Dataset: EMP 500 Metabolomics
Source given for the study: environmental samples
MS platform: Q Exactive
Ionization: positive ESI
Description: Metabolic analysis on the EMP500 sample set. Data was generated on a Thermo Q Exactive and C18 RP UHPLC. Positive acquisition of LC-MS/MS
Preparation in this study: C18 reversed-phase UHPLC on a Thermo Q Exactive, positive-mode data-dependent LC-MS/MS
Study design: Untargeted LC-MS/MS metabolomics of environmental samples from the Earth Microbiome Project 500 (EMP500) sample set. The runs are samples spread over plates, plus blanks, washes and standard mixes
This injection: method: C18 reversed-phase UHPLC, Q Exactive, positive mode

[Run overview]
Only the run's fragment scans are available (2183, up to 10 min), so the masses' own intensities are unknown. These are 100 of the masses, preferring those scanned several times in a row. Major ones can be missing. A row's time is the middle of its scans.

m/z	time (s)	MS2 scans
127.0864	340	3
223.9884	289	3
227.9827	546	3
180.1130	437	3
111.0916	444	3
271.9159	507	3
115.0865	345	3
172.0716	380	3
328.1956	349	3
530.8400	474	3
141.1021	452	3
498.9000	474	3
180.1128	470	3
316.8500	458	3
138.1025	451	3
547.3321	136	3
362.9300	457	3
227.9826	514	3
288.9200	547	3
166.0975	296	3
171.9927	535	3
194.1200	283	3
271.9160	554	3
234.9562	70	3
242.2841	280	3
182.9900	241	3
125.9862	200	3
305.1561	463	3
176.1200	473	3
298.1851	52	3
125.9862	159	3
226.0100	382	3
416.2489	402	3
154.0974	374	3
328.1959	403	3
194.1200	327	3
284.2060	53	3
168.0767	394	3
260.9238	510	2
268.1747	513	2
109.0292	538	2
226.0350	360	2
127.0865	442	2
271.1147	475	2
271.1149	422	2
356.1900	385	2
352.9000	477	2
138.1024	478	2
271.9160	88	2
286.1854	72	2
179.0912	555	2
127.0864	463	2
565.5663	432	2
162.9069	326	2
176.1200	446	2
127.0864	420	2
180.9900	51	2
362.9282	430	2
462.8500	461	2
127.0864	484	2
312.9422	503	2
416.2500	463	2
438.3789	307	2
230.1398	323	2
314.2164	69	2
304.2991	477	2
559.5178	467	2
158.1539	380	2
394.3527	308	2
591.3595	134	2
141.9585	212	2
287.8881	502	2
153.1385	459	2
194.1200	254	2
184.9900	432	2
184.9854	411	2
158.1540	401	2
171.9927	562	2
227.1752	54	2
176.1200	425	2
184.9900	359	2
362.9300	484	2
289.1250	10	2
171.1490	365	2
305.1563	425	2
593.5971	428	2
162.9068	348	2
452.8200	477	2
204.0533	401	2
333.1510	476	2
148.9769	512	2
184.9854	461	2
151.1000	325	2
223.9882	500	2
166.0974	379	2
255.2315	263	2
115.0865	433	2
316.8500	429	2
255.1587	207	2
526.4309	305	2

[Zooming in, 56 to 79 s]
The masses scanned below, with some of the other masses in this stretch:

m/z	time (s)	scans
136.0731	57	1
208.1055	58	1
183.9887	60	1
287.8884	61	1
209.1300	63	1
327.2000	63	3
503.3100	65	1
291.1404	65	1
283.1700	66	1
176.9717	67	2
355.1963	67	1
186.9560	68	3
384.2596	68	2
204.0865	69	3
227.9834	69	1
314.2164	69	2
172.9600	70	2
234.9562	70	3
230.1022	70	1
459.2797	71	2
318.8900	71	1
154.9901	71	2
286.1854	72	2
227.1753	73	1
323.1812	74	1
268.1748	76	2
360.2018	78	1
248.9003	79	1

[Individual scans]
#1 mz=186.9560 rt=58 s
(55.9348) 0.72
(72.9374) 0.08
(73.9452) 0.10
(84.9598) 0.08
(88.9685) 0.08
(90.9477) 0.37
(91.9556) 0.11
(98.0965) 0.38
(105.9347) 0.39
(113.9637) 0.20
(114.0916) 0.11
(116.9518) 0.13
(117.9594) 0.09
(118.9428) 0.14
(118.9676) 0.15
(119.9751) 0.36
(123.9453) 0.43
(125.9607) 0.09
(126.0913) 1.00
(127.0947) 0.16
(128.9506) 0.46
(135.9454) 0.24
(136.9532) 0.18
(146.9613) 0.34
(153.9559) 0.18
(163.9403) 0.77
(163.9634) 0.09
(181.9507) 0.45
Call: Likely inorganic or metal-containing ion.

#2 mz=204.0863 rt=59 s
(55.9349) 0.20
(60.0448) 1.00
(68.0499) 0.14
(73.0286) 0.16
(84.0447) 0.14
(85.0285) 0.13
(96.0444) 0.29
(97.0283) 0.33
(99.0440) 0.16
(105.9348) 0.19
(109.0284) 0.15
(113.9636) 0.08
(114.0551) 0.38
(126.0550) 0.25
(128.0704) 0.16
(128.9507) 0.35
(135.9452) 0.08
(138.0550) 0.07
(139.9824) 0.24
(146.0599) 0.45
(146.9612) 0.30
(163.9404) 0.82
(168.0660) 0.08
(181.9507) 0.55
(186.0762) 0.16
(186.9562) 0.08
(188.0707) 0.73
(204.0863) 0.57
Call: The ion is C8H14NO5+.

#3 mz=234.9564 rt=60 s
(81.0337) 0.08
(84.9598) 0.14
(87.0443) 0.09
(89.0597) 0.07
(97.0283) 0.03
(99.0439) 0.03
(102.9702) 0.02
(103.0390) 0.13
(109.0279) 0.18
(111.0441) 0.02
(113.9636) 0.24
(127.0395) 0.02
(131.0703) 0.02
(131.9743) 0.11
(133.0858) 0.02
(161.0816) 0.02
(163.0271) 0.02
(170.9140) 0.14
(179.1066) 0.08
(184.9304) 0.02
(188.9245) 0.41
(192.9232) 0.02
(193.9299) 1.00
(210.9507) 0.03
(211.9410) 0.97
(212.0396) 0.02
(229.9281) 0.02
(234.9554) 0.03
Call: Likely inorganic or metal-containing ion.

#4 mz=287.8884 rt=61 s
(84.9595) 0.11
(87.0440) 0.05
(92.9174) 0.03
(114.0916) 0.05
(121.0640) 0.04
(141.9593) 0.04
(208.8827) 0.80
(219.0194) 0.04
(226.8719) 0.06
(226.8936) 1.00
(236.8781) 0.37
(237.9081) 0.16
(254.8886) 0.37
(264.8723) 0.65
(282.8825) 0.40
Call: Likely inorganic or metal-containing ion.

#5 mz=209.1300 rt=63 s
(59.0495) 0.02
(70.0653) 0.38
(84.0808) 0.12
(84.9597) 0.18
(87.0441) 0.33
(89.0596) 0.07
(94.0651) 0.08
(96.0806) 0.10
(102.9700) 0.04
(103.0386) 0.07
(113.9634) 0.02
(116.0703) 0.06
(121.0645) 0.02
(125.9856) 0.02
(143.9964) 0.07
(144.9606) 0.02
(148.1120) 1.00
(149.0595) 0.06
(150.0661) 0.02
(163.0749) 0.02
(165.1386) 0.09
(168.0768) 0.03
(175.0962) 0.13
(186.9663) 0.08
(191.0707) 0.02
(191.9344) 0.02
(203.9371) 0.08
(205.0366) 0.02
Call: By mass alone: 165.1386 C10H17N2+, 148.1120 C10H14N+, 116.0703 C5H10NO2+, 96.0806 C6H10N+, 94.0651 C6H8N+, 89.0596 C4H9O2+, 87.0441 C4H7O2+, 84.0808 C5H10N+, 70.0653 C4H8N+. No confident formula. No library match.

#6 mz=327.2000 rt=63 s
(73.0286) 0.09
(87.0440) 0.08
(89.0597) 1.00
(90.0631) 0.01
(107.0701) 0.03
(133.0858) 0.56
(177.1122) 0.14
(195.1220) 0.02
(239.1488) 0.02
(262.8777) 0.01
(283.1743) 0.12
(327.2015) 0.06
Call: [M+H]+ of C14H30O8, probably heptaethylene glycol, OCCOCCOCCOCCOCCOCCOCCO.
Candidates for C14H30O8 [M+H]+, with the chance of each:
  heptaethylene glycol, OCCOCCOCCOCCOCCOCCOCCO 0.74
  something else 0.26
Peaks:
  327.2015 = C14H31O8+ (precursor)
  283.1743 = C12H27O7+ loss of C2H4O
  177.1122 = C8H17O4+
  89.0597 = C4H9O2+
  87.0440 = C4H7O2+
  73.0286 = C3H5O2+

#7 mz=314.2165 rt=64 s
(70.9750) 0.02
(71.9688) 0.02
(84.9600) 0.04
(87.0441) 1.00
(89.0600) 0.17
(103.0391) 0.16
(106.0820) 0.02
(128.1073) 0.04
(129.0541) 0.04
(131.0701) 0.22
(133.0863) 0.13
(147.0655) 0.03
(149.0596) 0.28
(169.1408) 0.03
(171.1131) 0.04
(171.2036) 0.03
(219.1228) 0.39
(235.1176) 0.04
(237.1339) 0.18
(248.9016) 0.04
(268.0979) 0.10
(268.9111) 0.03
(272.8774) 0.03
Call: Probably not a sample metabolite as such: magnesium adduct ion, MgC13H30N4O3+.

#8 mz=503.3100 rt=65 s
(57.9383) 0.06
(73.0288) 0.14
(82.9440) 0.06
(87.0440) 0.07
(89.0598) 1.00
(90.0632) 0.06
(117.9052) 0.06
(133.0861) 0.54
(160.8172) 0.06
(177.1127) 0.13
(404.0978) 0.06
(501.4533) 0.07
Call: By mass alone: 89.0598 C4H9O2+, 87.0440 C4H7O2+, 73.0288 C3H5O2+. Formula candidates: C28H43N2O6+, score 0.11. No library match.

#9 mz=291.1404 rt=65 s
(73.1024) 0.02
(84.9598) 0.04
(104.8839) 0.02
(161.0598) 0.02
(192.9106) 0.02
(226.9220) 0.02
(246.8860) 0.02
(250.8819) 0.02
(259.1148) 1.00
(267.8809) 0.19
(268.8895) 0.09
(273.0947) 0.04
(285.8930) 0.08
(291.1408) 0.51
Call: Best ion formula, uncertain: C11H24NaO7+. Another ion of the same compound would help confirm this.
Peaks:
  291.1408 = C11H24NaO7+ (precursor)
  259.1148 = C10H20NaO6+ loss of CH4O

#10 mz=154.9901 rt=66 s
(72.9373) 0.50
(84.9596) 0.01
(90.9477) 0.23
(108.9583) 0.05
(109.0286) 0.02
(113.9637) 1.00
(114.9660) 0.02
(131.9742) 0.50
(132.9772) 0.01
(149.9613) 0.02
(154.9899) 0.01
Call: Likely inorganic or metal-containing ion.

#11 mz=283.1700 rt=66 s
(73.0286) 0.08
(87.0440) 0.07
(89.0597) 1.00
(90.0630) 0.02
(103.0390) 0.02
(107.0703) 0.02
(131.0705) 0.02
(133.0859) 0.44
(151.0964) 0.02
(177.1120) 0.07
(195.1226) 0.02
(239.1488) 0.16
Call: By mass alone: 89.0597 C4H9O2+, 87.0440 C4H7O2+, 73.0286 C3H5O2+. No confident formula. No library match.

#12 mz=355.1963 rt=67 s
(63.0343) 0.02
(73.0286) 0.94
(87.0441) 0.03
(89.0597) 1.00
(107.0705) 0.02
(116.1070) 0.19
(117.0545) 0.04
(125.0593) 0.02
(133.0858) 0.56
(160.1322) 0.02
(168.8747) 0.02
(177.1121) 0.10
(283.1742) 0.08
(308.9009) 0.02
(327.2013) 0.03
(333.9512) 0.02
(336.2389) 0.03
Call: Ion C15H31O9+, likely [M+H]+ of C15H30O9; structure open. Class: Carboxylic acids and derivatives.
Candidates for C15H30O9 [M+H]+, with the chance of each:
  O=COCCOCCOCCOCCOCCOCCOCCO (in silico) 0.22
  something else 0.78
Peaks:
  283.1742 = C12H27O7+ loss of C3H4O2
  177.1121 = C8H17O4+
  89.0597 = C4H9O2+
  73.0286 = C3H5O2+

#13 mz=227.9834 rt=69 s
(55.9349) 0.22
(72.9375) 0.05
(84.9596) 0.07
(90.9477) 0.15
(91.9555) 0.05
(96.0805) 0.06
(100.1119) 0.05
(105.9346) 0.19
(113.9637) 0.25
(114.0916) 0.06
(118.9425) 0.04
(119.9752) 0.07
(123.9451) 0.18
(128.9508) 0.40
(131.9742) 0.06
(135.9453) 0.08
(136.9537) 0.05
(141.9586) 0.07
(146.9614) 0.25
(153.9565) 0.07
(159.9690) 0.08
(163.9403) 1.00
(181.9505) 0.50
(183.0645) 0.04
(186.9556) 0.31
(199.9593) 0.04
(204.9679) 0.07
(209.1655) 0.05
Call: Likely inorganic or metal-containing ion.

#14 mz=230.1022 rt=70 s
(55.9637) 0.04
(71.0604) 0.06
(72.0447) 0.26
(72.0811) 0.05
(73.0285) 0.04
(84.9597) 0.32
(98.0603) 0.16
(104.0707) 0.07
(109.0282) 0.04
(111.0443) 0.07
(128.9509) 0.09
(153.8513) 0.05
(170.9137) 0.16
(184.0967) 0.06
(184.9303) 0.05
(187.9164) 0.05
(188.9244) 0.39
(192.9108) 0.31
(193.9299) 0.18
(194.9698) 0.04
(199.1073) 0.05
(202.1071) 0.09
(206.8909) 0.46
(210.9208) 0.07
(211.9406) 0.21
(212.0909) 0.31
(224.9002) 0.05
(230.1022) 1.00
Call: The ion is C10H16NO5+. A better scan would help confirm this. Much of the strong signal is not assigned to this ion.

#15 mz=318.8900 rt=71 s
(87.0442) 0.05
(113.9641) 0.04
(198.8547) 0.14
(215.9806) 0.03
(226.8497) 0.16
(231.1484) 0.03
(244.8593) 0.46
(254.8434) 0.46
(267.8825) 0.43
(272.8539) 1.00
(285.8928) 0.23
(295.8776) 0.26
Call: Likely inorganic or metal-containing ion.

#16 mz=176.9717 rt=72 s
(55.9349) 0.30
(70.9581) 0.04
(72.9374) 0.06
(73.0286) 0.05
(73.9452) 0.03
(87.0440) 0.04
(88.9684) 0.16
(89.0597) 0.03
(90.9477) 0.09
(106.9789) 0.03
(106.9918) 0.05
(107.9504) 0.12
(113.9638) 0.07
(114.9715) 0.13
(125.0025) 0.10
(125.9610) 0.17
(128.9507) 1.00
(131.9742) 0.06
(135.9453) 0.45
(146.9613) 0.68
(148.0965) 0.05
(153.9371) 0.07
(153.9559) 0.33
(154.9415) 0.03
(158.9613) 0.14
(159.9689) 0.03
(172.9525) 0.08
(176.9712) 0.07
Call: Likely inorganic or metal-containing ion.

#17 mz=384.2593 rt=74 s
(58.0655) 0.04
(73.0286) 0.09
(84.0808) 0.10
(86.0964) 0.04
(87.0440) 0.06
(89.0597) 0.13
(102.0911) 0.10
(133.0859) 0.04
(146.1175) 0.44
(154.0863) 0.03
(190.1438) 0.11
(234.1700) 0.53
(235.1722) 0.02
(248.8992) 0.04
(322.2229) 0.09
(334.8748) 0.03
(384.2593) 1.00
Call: Best ion formula, uncertain: C17H38NO8+.
Peaks:
  384.2593 = C17H38NO8+ (precursor)
  322.2229 = C15H32NO6+ loss of C2H6O2
  234.1700 = C11H24NO4+
  190.1438 = C9H20NO3+
  154.0863 = C8H12NO2+
  146.1175 = C7H16NO2+
  102.0911 = C5H12NO+
  89.0597 = C4H9O2+
  87.0440 = C4H7O2+
  86.0964 = C5H12N+
  84.0808 = C5H10N+
  73.0286 = C3H5O2+
  58.0655 = C3H8N+

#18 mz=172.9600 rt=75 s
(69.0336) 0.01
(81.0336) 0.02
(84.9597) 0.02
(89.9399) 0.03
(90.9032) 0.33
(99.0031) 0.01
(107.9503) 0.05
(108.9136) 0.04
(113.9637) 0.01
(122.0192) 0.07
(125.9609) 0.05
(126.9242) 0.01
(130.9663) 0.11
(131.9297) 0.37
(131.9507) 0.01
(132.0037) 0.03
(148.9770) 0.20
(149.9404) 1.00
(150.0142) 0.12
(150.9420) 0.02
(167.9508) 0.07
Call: Likely inorganic or metal-containing ion.

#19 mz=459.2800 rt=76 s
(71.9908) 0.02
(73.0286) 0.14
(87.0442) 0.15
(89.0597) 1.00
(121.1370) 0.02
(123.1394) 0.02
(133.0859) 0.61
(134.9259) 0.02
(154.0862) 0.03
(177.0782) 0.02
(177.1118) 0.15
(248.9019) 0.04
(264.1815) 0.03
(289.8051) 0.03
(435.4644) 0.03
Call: Tentatively decaethylene glycol, OCCOCCOCCOCCOCCOCCOCCOCCOCCOCCO (C20H42O11, [M+H]+).
Candidates for C20H42O11 [M+H]+, with the chance of each:
  decaethylene glycol, OCCOCCOCCOCCOCCOCCOCCOCCOCCOCCO 0.66
  something else 0.34
Peaks:
  177.1118 = C8H17O4+
  89.0597 = C4H9O2+
  87.0442 = C4H7O2+
  73.0286 = C3H5O2+

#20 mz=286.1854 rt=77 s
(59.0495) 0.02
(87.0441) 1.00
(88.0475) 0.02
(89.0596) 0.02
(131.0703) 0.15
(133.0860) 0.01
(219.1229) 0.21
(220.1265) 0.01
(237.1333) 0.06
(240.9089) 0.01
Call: Ion C11H28NO7+, likely [M+NH4]+ of C11H24O7; structure open.
Candidates for C11H24O7 [M+NH4]+, with the chance of each:
  COC(O)COCCOCCOCCOCCO 0.15
  something else 0.85
Peaks:
  237.1333 = C10H21O6+
  219.1229 = C10H19O5+
  131.0703 = C6H11O3+
  87.0441 = C4H7O2+

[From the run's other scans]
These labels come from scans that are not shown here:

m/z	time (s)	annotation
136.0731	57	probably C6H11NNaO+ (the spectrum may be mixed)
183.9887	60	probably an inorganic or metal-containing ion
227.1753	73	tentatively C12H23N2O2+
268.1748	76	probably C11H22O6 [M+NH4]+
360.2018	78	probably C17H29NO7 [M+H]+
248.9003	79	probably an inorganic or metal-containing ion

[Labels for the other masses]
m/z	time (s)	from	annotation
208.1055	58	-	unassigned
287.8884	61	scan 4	probably an inorganic or metal-containing ion
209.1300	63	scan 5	unassigned
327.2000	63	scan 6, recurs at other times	likely heptaethylene glycol, C14H30O8 [M+H]+, usually a lab contaminant (perhaps background, or a peak's tail)
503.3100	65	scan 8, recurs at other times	unassigned (perhaps background, or a peak's tail)
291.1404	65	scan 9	tentatively C11H24NaO7+
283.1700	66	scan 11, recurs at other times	unassigned (perhaps background, or a peak's tail)
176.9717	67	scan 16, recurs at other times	probably an inorganic or metal-containing ion (perhaps background, or a peak's tail)
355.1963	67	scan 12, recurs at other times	probably C15H30O9 [M+H]+ (perhaps background, or a peak's tail)
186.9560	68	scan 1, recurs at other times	probably an inorganic or metal-containing ion (perhaps background, or a peak's tail)
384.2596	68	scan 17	tentatively C17H38NO8+
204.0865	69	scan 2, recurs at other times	probably C8H14NO5+ (perhaps background, or a peak's tail)
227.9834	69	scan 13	probably an inorganic or metal-containing ion
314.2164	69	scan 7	probably a magnesium adduct ion
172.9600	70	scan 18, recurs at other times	probably an inorganic or metal-containing ion (perhaps background, or a peak's tail)
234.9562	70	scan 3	probably an inorganic or metal-containing ion
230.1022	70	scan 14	probably C10H16NO5+ (the spectrum may be mixed)
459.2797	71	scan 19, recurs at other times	tentatively decaethylene glycol, C20H42O11 [M+H]+, usually a lab contaminant (perhaps background, or a peak's tail)
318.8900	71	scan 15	probably an inorganic or metal-containing ion
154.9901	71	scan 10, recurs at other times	probably an inorganic or metal-containing ion (perhaps background, or a peak's tail)
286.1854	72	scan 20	probably C11H24O7 [M+NH4]+
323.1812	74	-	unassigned